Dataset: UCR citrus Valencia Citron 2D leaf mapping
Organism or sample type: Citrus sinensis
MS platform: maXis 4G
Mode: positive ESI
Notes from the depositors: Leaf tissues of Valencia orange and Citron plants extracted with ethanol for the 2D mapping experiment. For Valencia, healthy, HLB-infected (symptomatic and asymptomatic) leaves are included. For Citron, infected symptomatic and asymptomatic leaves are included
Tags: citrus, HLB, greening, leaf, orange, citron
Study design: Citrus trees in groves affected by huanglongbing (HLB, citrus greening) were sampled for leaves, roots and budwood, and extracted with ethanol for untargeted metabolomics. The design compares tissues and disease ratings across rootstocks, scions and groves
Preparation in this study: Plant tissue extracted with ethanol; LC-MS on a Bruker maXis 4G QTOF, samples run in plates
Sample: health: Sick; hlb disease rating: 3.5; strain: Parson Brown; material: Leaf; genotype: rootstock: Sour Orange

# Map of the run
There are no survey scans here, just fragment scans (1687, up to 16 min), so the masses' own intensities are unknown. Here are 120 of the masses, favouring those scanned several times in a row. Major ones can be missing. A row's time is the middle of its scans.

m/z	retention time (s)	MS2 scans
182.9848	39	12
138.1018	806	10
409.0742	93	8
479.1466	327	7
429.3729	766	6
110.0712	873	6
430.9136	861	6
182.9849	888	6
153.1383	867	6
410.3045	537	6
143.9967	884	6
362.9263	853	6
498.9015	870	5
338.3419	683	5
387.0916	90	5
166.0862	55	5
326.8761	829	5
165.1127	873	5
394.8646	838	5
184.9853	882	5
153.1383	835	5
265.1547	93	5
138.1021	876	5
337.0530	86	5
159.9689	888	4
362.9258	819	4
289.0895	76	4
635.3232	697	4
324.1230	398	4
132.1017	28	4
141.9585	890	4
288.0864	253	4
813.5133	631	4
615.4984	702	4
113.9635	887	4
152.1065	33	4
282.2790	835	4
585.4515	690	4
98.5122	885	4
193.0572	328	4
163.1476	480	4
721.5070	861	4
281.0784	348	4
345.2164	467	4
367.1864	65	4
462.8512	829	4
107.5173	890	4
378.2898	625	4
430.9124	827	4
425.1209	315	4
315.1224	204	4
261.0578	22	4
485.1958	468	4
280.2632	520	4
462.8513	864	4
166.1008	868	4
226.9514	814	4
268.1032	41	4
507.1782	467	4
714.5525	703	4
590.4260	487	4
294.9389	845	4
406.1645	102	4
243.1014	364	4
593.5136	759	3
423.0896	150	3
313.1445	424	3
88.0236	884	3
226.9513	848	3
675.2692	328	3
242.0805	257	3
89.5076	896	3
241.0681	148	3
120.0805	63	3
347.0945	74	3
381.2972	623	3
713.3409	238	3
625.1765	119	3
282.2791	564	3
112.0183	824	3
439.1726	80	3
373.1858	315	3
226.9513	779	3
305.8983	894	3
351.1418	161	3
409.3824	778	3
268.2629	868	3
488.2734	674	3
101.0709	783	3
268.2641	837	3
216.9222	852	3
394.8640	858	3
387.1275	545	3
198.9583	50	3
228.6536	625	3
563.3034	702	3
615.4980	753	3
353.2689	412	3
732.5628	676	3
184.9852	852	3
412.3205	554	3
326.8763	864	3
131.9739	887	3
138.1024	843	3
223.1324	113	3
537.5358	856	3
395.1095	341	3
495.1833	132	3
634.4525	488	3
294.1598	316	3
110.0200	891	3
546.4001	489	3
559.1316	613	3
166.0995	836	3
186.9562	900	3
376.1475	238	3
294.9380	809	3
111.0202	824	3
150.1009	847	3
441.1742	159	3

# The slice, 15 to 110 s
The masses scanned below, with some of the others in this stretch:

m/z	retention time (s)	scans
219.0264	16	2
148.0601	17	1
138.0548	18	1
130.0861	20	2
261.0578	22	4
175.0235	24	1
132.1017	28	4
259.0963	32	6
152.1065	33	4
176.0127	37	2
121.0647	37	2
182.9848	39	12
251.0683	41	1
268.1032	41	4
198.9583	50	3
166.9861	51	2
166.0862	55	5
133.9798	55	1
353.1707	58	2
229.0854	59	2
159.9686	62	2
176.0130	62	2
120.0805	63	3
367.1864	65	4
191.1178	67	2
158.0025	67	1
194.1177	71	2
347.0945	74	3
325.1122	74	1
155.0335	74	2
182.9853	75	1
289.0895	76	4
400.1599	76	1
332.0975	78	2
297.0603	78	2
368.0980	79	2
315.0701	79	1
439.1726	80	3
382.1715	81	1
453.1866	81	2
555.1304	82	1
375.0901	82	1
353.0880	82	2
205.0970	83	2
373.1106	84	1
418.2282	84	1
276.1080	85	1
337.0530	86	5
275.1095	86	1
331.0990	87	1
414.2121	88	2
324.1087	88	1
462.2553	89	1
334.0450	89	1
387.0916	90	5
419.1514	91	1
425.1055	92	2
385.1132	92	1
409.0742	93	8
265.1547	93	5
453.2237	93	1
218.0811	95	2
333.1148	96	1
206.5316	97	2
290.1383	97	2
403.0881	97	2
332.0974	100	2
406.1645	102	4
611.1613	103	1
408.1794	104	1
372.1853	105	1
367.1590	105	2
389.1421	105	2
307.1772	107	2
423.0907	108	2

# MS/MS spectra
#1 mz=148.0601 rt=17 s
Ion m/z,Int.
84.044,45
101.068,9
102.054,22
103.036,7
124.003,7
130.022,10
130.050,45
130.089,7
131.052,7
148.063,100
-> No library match. Formula: undetermined. Precursor loses H2O to 130.050, CH2O2 to 102.054, CH2O2 + H2O to 84.044. Low-mass fragments fit 130.050 C5H8NO3+, 102.054 C4H8NO2+, 84.044 C4H6NO+.

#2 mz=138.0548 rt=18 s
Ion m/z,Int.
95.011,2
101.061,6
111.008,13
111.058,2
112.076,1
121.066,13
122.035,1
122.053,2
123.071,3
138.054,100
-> Best ion formula, uncertain: C7H8NO2+.

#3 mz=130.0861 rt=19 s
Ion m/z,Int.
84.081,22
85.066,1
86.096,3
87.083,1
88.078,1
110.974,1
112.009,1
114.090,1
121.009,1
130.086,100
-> Likely formula C6H11NO2 ([M+H]+, ion C6H12NO2+). (p = 0.90). Class: Carboxylic acids and derivatives.
Assigned peaks: 84.081: C5H10N+ (CH2O2 lost) | 85.066: C5H9O+ (CH3NO lost) | 86.096: C5H12N+ (CO2 lost) | 130.086: C6H12NO2+ (precursor)
Chance of each structure for C6H11NO2 [M+H]+: Pipecolic acid, O=C(O)C1CCCCN1 0.19 | N-Methyl-L-proline, CN1CCCC1C(=O)O 0.05 | cycloleucine, NC1(C(=O)O)CCCC1 0.03 | none of these 0.73

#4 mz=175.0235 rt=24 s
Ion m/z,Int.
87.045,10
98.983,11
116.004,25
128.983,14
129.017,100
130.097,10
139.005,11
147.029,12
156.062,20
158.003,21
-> Likely formula C6H6O6 ([M+H]+, ion C6H7O6+). (p = 0.91).
Assigned peaks: 87.045: C4H7O2+ (C2O4 lost) | 128.983: C4HO5+ (C2H6O lost) | 129.017: C5H5O4+ (CH2O2 lost) | 147.029: C5H7O5+ (CO lost)
Chance of each structure for C6H6O6 [M+H]+: 7,8-dihydroxy-2,5-dioxabicyclo[2.2.2]octane-3,6-dione, O=C1OC2C(=O)OC1C(O)C2O 0.12 | (4-hydroxy-2,6-dioxooxan-4-yl) formate, O=COC1(O)CC(=O)OC(=O)C1 0.04 | 2,5-dioxohexanedioic acid, O=C(O)C(=O)CCC(=O)C(=O)O 0.03 | Aconitic acid, O=C(O)C=C(CC(=O)O)C(=O)O 0.03 | none of these 0.78

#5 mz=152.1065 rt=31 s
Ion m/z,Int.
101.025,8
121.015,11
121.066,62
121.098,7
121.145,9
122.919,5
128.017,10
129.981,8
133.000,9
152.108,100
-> Composition C9H14NO+; not identified further. (p = 0.97).
Assigned peaks: 121.066: C8H9O+ (CH5N lost) | 152.108: C9H14NO+ (precursor)

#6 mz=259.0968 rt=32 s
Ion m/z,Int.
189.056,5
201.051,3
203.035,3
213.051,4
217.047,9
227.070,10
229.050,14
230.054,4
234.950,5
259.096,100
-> Composition C15H15O4+; not identified further. (p = 0.95).
Assigned peaks: 189.056: C11H9O3+ (C4H6O lost) | 203.035: C11H7O4+ (C4H8 lost) | 217.047: C12H9O4+ (C3H6 lost) | 227.070: C14H11O3+ (CH4O lost) | 229.050: C13H9O4+ (C2H6 lost) | 259.096: C15H15O4+ (precursor)
Chance of each structure for C15H14O4 [M+H]+: 4-methoxy-8,8-dimethylpyrano[2,3-f]chromen-2-one, COc1cc(=O)oc2c3c(ccc12)OC(C)(C)C=C3 0.07 | 5-Methoxyseselin, COc1cc2c(c3oc(=O)ccc13)C=CC(C)(C)O2 0.05 | Xanthoxyletin, COc1c2c(cc3oc(=O)ccc13)OC(C)(C)C=C2 0.04 | Alloxanthoxyletin, COc1cc2oc(=O)ccc2c2c1C=CC(C)(C)O2 0.04 | none of these 0.80

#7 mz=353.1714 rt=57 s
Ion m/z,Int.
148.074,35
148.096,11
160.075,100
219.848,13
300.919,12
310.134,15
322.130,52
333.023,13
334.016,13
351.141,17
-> [M+H]+ of C17H24N2O6; a weak lead is CNCCc1c[nH]c2ccc(OC3OC(CO)C(O)C(O)C3O)cc12 or something close to it. This scan alone may not settle the call. (p = 0.51).
Assigned peaks: 148.096: C6H14NO3+ | 160.075: C10H10NO+ | 322.130: C16H20NO6+ (CH5N lost)

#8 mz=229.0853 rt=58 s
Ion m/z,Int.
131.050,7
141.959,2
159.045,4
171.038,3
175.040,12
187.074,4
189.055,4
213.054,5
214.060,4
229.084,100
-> Composition C14H13O3+; not identified further. (p = 0.96). Class: Coumarins and derivatives.
Assigned peaks: 131.050: C9H7O+ (C5H6O2 lost) | 159.045: C10H7O2+ (C4H6O lost) | 175.040: C10H7O3+ (C4H6 lost) | 187.074: C12H11O2+ (C2H2O lost) | 189.055: C11H9O3+ (C3H4 lost) | 213.054: C13H9O3+ (CH4 lost) | 229.084: C14H13O3+ (precursor)

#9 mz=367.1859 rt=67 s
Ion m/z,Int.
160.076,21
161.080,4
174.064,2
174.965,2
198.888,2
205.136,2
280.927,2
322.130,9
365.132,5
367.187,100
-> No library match. Formula: undetermined. Precursor loses C2H7N to 322.130.

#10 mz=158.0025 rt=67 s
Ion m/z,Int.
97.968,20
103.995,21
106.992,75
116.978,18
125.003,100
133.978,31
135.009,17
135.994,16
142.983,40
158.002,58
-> Likely inorganic or metal-containing ion. This scan alone may not settle the call. (p = 0.76)

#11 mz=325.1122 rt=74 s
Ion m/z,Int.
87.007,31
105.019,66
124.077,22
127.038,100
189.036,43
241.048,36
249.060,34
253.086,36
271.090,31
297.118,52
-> Likely formula C12H20O10 ([M+H]+, ion C12H21O10+). Some main peaks are unassigned, so the spectrum may be mixed.

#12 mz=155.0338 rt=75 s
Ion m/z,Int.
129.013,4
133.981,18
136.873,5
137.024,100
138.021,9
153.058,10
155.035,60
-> Likely formula C7H6O4 ([M+H]+, ion C7H7O4+). (p = 0.98).
Assigned peaks: 137.024: C7H5O3+ (H2O lost) | 155.035: C7H7O4+ (precursor)
Chance of each structure for C7H6O4 [M+H]+: 2,3-Dihydroxybenzoic acid, O=C(O)c1cccc(O)c1O 0.16 | 2,6-Dihydroxybenzoic acid, O=C(O)c1c(O)cccc1O 0.11 | 2,5-dihydroxybenzoic acid, O=C(O)c1cc(O)ccc1O 0.09 | 2,4-Dihydroxybenzoic acid, O=C(O)c1ccc(O)cc1O 0.07 | none of these 0.57

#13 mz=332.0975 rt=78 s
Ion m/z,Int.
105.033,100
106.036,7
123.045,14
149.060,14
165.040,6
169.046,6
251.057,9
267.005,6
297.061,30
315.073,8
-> Likely formula C13H14O9 ([M+NH4]+, ion C13H18NO9+). (p = 0.94).
Assigned peaks: 105.033: C7H5O+ | 123.045: C7H7O2+ | 149.060: C9H9O2+ | 165.040: C5H9O6+ | 251.057: C12H11O6+ | 297.061: C13H13O8+ (H2O + NH3 lost) | 315.073: C13H15O9+ (NH3 lost)
Chance of each structure for C13H14O9 [M+NH4]+: 2-benzoyloxy-3,4,5-trihydroxyhexanedioic acid, O=C(OC(C(=O)O)C(O)C(O)C(O)C(=O)O)c1ccccc1 0.50 | O=C(OC(C(O)C(=O)O)C(O)C(O)C(=O)O)c1ccccc1 (in silico) 0.04 | none of these 0.46

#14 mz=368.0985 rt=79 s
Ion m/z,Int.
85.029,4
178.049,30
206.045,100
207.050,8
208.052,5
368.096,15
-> Likely formula C16H17NO9 ([M+H]+, ion C16H18NO9+). (p = 0.96).
Assigned peaks: 85.029: C4H5O2+ | 178.049: C9H8NO3+ | 206.045: C10H8NO4+
Chance of each structure for C16H17NO9 [M+H]+: Xanthurenate-8-O-glucoside, O=C(O)c1cc(O)c2cccc(OC3OC(CO)C(O)C(O)C3O)c2n1 0.16 | none of these 0.84

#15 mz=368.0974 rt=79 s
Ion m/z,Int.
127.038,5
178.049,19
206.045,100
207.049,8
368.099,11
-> Likely formula C16H17NO9 ([M+H]+, ion C16H18NO9+). (p = 0.96).
Assigned peaks: 127.038: C6H7O3+ | 178.049: C9H8NO3+ | 206.045: C10H8NO4+ | 368.099: C16H18NO9+ (precursor)
Chance of each structure for C16H17NO9 [M+H]+: Xanthurenate-8-O-glucoside, O=C(O)c1cc(O)c2cccc(OC3OC(CO)C(O)C(O)C3O)c2n1 0.16 | none of these 0.84

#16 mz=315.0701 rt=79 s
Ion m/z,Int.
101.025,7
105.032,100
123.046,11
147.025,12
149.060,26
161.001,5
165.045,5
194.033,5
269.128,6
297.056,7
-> Elutes with scan 13, and together they fit one molecule, C13H14O9, as [M+NH4]+ there and [M+H]+ here. The ion is then C13H15O9+.
Assigned peaks: 105.032: C7H5O+ | 149.060: C9H9O2+

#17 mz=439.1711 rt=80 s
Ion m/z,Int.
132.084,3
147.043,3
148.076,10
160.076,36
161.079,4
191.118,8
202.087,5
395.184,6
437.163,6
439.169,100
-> Likely formula C20H26N2O9 ([M+H]+, ion C20H27N2O9+). (p = 0.91).
Assigned peaks: 147.043: C9H7O2+ | 148.076: C9H10NO+ | 160.076: C10H10NO+ | 191.118: C11H15N2O+ | 202.087: C12H12NO2+ | 395.184: C19H27N2O7+ (CO2 lost) | 439.169: C20H27N2O9+ (precursor)
Chance of each structure for C20H26N2O9 [M+H]+: CNCCc1c[nH]c2ccc(OC3OC(COC(=O)CC(=O)O)C(O)C(O)C3O)cc12 (in silico) 0.18 | none of these 0.82

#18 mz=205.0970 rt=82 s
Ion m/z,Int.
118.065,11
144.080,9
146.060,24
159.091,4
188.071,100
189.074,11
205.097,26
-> Putatively Tryptophan (C11H12N2O2, [M+H]+): NC(Cc1c[nH]c2ccccc12)C(=O)O The spectrum does not separate it from O=C(O)CNCc1c[nH]c2ccccc12.
Assigned peaks: 118.065: C8H8N+ (C3H5NO2 lost) | 144.080: C10H10N+ (CH3NO2 lost) | 146.060: C9H8NO+ (C2H5NO lost) | 159.091: C10H11N2+ (CH2O2 lost) | 188.071: C11H10NO2+ (NH3 lost) | 205.097: C11H13N2O2+ (precursor)

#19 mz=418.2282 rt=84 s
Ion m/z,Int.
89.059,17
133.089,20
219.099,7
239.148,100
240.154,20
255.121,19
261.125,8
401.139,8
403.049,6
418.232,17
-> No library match. Formula: undetermined. Low-mass fragments fit 89.059 C4H9O2+.

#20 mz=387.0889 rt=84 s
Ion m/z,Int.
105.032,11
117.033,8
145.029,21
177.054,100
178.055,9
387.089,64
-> Likely formula C16H18O11 ([M+H]+, ion C16H19O11+). (p = 0.93).
Assigned peaks: 117.033: C8H5O+ | 145.029: C9H5O2+ | 177.054: C10H9O3+ | 387.089: C16H19O11+ (precursor)

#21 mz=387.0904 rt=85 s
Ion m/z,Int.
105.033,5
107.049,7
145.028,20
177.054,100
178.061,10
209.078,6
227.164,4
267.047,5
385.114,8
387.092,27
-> Likely formula C16H18O11 ([M+H]+, ion C16H19O11+). (p = 0.90).
Assigned peaks: 105.033: C7H5O+ | 107.049: C7H7O+ | 145.028: C9H5O2+ | 177.054: C10H9O3+ | 387.092: C16H19O11+ (precursor)

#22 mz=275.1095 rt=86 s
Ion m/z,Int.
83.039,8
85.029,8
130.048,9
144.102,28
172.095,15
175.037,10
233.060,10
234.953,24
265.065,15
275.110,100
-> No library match. Formula: undetermined. Low-mass fragments fit 85.029 C4H5O2+.

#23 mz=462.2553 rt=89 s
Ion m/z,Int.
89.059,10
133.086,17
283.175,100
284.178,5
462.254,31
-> Likely formula C18H36O12 ([M+NH4]+, ion C18H40NO12+). (p = 0.94). Class: Organooxygen compounds.
Assigned peaks: 89.059: C4H9O2+ | 133.086: C6H13O3+ | 283.175: C12H27O7+ | 462.254: C18H40NO12+ (precursor)
Chance of each structure for C18H36O12 [M+NH4]+: OCCOCCOCCOCCOCCOCCOC1OC(CO)C(O)C(O)C1O (in silico) 0.20 | none of these 0.80

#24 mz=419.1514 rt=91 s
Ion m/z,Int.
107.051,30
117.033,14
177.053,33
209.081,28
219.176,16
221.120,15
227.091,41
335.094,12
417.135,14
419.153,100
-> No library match. Formula: undetermined.

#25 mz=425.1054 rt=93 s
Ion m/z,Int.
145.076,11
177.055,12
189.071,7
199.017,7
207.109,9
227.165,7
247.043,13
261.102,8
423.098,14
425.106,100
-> Best ion formula, uncertain: C17H22NaO11+. Another ion of the same compound would help confirm this.

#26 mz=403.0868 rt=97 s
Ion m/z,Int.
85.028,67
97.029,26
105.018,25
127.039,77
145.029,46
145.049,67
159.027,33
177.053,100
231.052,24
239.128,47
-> Likely formula C16H18O12 ([M+H]+, ion C16H19O12+). (p = 0.91).
Assigned peaks: 85.028: C4H5O2+ | 97.029: C5H5O2+ | 105.018: C3H5O4+ | 127.039: C6H7O3+ | 145.029: C9H5O2+ | 145.049: C6H9O4+ | 159.027: C6H7O5+ | 177.053: C10H9O3+

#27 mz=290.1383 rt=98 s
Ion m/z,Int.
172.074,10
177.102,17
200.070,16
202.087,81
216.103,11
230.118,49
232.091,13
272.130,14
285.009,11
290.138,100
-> Likely formula C16H19NO4 ([M+H]+, ion C16H20NO4+). (p = 0.83).
Assigned peaks: 200.070: C12H10NO2+ (C4H10O2 lost) | 202.087: C12H12NO2+ (C4H8O2 lost) | 216.103: C13H14NO2+ (C3H6O2 lost) | 230.118: C14H16NO2+ (C2H4O2 lost) | 272.130: C16H18NO3+ (H2O lost) | 290.138: C16H20NO4+ (precursor)

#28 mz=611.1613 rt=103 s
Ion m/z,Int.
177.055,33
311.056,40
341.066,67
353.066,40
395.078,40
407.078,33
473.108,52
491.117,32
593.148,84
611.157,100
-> Composition C27H31O16+; not identified further. (p = 1.00).
Assigned peaks: 177.055: C10H9O3+ | 311.056: C17H11O6+ | 341.066: C18H13O7+ | 353.066: C19H13O7+ | 407.078: C15H19O13+ | 473.108: C23H21O11+ | 491.117: C23H23O12+ | 593.148: C27H29O15+ (H2O lost) | 611.157: C27H31O16+ (precursor)

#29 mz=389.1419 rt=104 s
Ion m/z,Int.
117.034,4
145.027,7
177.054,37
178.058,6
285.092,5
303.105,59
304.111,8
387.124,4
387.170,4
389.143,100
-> Likely formula C15H26O10 ([M+Na]+, ion C15H26NaO10+). (p = 0.77).
Assigned peaks: 117.034: C8H5O+ | 177.054: C10H9O3+ | 285.092: C11H18NaO7+ | 389.143: C15H26NaO10+ (precursor)

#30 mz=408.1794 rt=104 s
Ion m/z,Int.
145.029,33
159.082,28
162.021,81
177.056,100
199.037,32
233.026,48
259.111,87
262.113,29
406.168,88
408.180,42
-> [M+H]+ of C16H29N3O7S; a weak lead is CCCC(CCO)SCC(NC(=O)CCC(N)C(=O)O)C(=O)NCC(=O)O or something close to it. (p = 0.51).
Assigned peaks: 145.029: C9H5O2+ | 162.021: C5H8NO3S+ | 177.056: C10H9O3+ | 259.111: C11H19N2O3S+ | 408.180: C16H30N3O7S+ (precursor)
Chance of each structure for C16H29N3O7S [M+H]+: CCCC(CCO)SCC(NC(=O)CCC(N)C(=O)O)C(=O)NCC(=O)O 0.22 | none of these 0.78

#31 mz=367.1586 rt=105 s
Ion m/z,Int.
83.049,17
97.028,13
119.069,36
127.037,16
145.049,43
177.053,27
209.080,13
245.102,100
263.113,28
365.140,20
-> Elutes with scan 29, and together they fit one molecule, C15H26O10, as [M+Na]+ there and [M+H]+ here. The ion is then C15H27O10+.
Assigned peaks: 83.049: C5H7O+ | 97.028: C5H5O2+ | 119.069: C5H11O3+ | 127.037: C6H7O3+ | 145.049: C6H9O4+ | 177.053: C10H9O3+ | 245.102: C11H17O6+ | 263.113: C11H19O7+

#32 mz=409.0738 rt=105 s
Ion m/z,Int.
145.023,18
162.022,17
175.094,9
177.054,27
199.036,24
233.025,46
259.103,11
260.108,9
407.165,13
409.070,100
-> This mass peaks at the same time as that of scan 20, and together they fit one molecule, C16H18O11, as [M+H]+ there and [M+Na]+ here. So this ion is probably C16H18NaO11+.

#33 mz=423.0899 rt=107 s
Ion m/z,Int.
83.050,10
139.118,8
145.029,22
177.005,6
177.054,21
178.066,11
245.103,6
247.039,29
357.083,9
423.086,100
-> Best ion formula, uncertain: C17H20NaO11+. (p = 0.63).
Assigned peaks: 83.050: C5H7O+ | 145.029: C9H5O2+ | 177.054: C10H9O3+ | 245.103: C11H17O6+ | 357.083: C15H17O10+ (C2H3NaO lost) | 423.086: C17H20NaO11+ (precursor)
Chance of each structure for C17H20O11 [M+Na]+: COc1cc(C=CC(=O)OC(C(=O)O)C(O)C(OC)C(O)C(=O)O)ccc1O 0.37 | none of these 0.63

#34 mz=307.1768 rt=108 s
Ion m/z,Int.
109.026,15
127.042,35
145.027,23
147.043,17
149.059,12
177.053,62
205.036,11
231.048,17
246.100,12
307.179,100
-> [M+H]+ of C15H22N4O3; a weak lead is Feruloyl agmatine, COc1cc(C=CC(=O)NCCCCNC(=N)N)ccc1O or something close to it. (p = 0.58).
Assigned peaks: 147.043: C9H7O2+ | 149.059: C9H9O2+ | 307.179: C15H23N4O3+ (precursor)
Chance of each structure for C15H22N4O3 [M+H]+: Feruloyl agmatine, COc1cc(C=CC(=O)NCCCCNC(=N)N)ccc1O 0.43 | COc1cc(C=CC(=O)NC(N)=NCCCCN)ccc1O 0.05 | none of these 0.52

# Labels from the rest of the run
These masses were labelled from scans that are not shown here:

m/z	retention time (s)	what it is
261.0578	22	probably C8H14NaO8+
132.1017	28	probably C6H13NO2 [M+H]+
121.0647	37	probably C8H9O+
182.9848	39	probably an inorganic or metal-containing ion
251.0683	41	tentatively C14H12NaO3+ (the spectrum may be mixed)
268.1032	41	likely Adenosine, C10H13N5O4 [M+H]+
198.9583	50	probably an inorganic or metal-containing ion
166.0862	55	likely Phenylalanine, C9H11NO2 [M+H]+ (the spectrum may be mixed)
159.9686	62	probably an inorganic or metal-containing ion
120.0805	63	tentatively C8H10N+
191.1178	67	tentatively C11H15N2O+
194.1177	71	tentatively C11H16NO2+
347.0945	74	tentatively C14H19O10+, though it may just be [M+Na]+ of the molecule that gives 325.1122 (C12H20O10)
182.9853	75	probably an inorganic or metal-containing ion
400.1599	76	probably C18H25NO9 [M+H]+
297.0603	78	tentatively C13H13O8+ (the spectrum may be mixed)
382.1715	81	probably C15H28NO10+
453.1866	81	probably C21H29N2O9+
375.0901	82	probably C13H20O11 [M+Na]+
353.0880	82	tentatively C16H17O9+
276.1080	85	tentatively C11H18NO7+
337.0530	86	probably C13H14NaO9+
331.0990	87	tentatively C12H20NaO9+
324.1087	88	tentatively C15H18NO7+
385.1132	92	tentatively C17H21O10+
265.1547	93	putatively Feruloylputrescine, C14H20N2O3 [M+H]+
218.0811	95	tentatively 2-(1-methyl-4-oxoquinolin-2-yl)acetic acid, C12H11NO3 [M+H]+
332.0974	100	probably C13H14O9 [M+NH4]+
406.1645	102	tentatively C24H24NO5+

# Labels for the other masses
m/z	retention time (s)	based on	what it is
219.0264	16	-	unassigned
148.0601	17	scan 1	unassigned
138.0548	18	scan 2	tentatively C7H8NO2+
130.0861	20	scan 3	probably C6H11NO2 [M+H]+
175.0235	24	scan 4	probably C6H6O6 [M+H]+
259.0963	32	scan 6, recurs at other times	C15H15O4+ (perhaps background, or a peak's tail)
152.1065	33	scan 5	C9H14NO+
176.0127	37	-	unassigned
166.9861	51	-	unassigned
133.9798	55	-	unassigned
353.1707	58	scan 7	tentatively CNCCc1c[nH]c2ccc(OC3OC(CO)C(O)C(O)C3O)cc12 or an isomer, C17H24N2O6 [M+H]+
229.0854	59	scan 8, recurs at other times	C14H13O3+ (perhaps background, or a peak's tail)
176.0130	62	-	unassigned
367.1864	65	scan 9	unassigned
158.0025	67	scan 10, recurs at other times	probably an inorganic or metal-containing ion (perhaps background, or a peak's tail)
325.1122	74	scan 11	probably C12H20O10 [M+H]+ (the spectrum may be mixed)
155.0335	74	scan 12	probably C7H6O4 [M+H]+
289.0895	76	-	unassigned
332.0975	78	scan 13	probably C13H14O9 [M+NH4]+
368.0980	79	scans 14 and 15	probably C16H17NO9 [M+H]+
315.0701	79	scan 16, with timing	probably [M+H]+ of the molecule that gives 332.0975 (C13H14O9)
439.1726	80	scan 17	probably C20H26N2O9 [M+H]+
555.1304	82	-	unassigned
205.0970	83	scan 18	putatively Tryptophan or an isomer, C11H12N2O2 [M+H]+
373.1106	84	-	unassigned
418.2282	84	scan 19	unassigned
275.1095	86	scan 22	unassigned
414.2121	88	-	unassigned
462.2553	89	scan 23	probably C18H36O12 [M+NH4]+
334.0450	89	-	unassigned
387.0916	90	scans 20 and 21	probably C16H18O11 [M+H]+
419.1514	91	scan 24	unassigned
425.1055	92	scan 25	tentatively C17H22NaO11+
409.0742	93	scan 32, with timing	probably [M+Na]+ of the molecule that gives 387.0916 (C16H18O11)
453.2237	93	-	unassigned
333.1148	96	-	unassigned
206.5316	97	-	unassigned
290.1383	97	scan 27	probably C16H19NO4 [M+H]+
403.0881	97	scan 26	probably C16H18O12 [M+H]+
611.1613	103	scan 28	C27H31O16+
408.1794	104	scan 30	tentatively CCCC(CCO)SCC(NC(=O)CCC(N)C(=O)O)C(=O)NCC(=O)O or an isomer, C16H29N3O7S [M+H]+
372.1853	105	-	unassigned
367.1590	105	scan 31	probably C15H26O10 [M+H]+
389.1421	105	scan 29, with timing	probably [M+Na]+ of the molecule that gives 367.1590 (C15H26O10)
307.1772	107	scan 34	tentatively Feruloyl agmatine or an isomer, C15H22N4O3 [M+H]+
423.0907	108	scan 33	tentatively C17H20NaO11+

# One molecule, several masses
- At 78 s, 2 masses probably come from one molecule, C13H14O9: 332.0975 [M+NH4]+ and 315.0701 [M+H]+.
- At 90 s, 2 masses probably come from one molecule, C16H18O11: 387.0916 [M+H]+ and 409.0742 [M+Na]+.
- At 105 s, 2 masses probably come from one molecule, C15H26O10: 367.1590 [M+H]+ and 389.1421 [M+Na]+.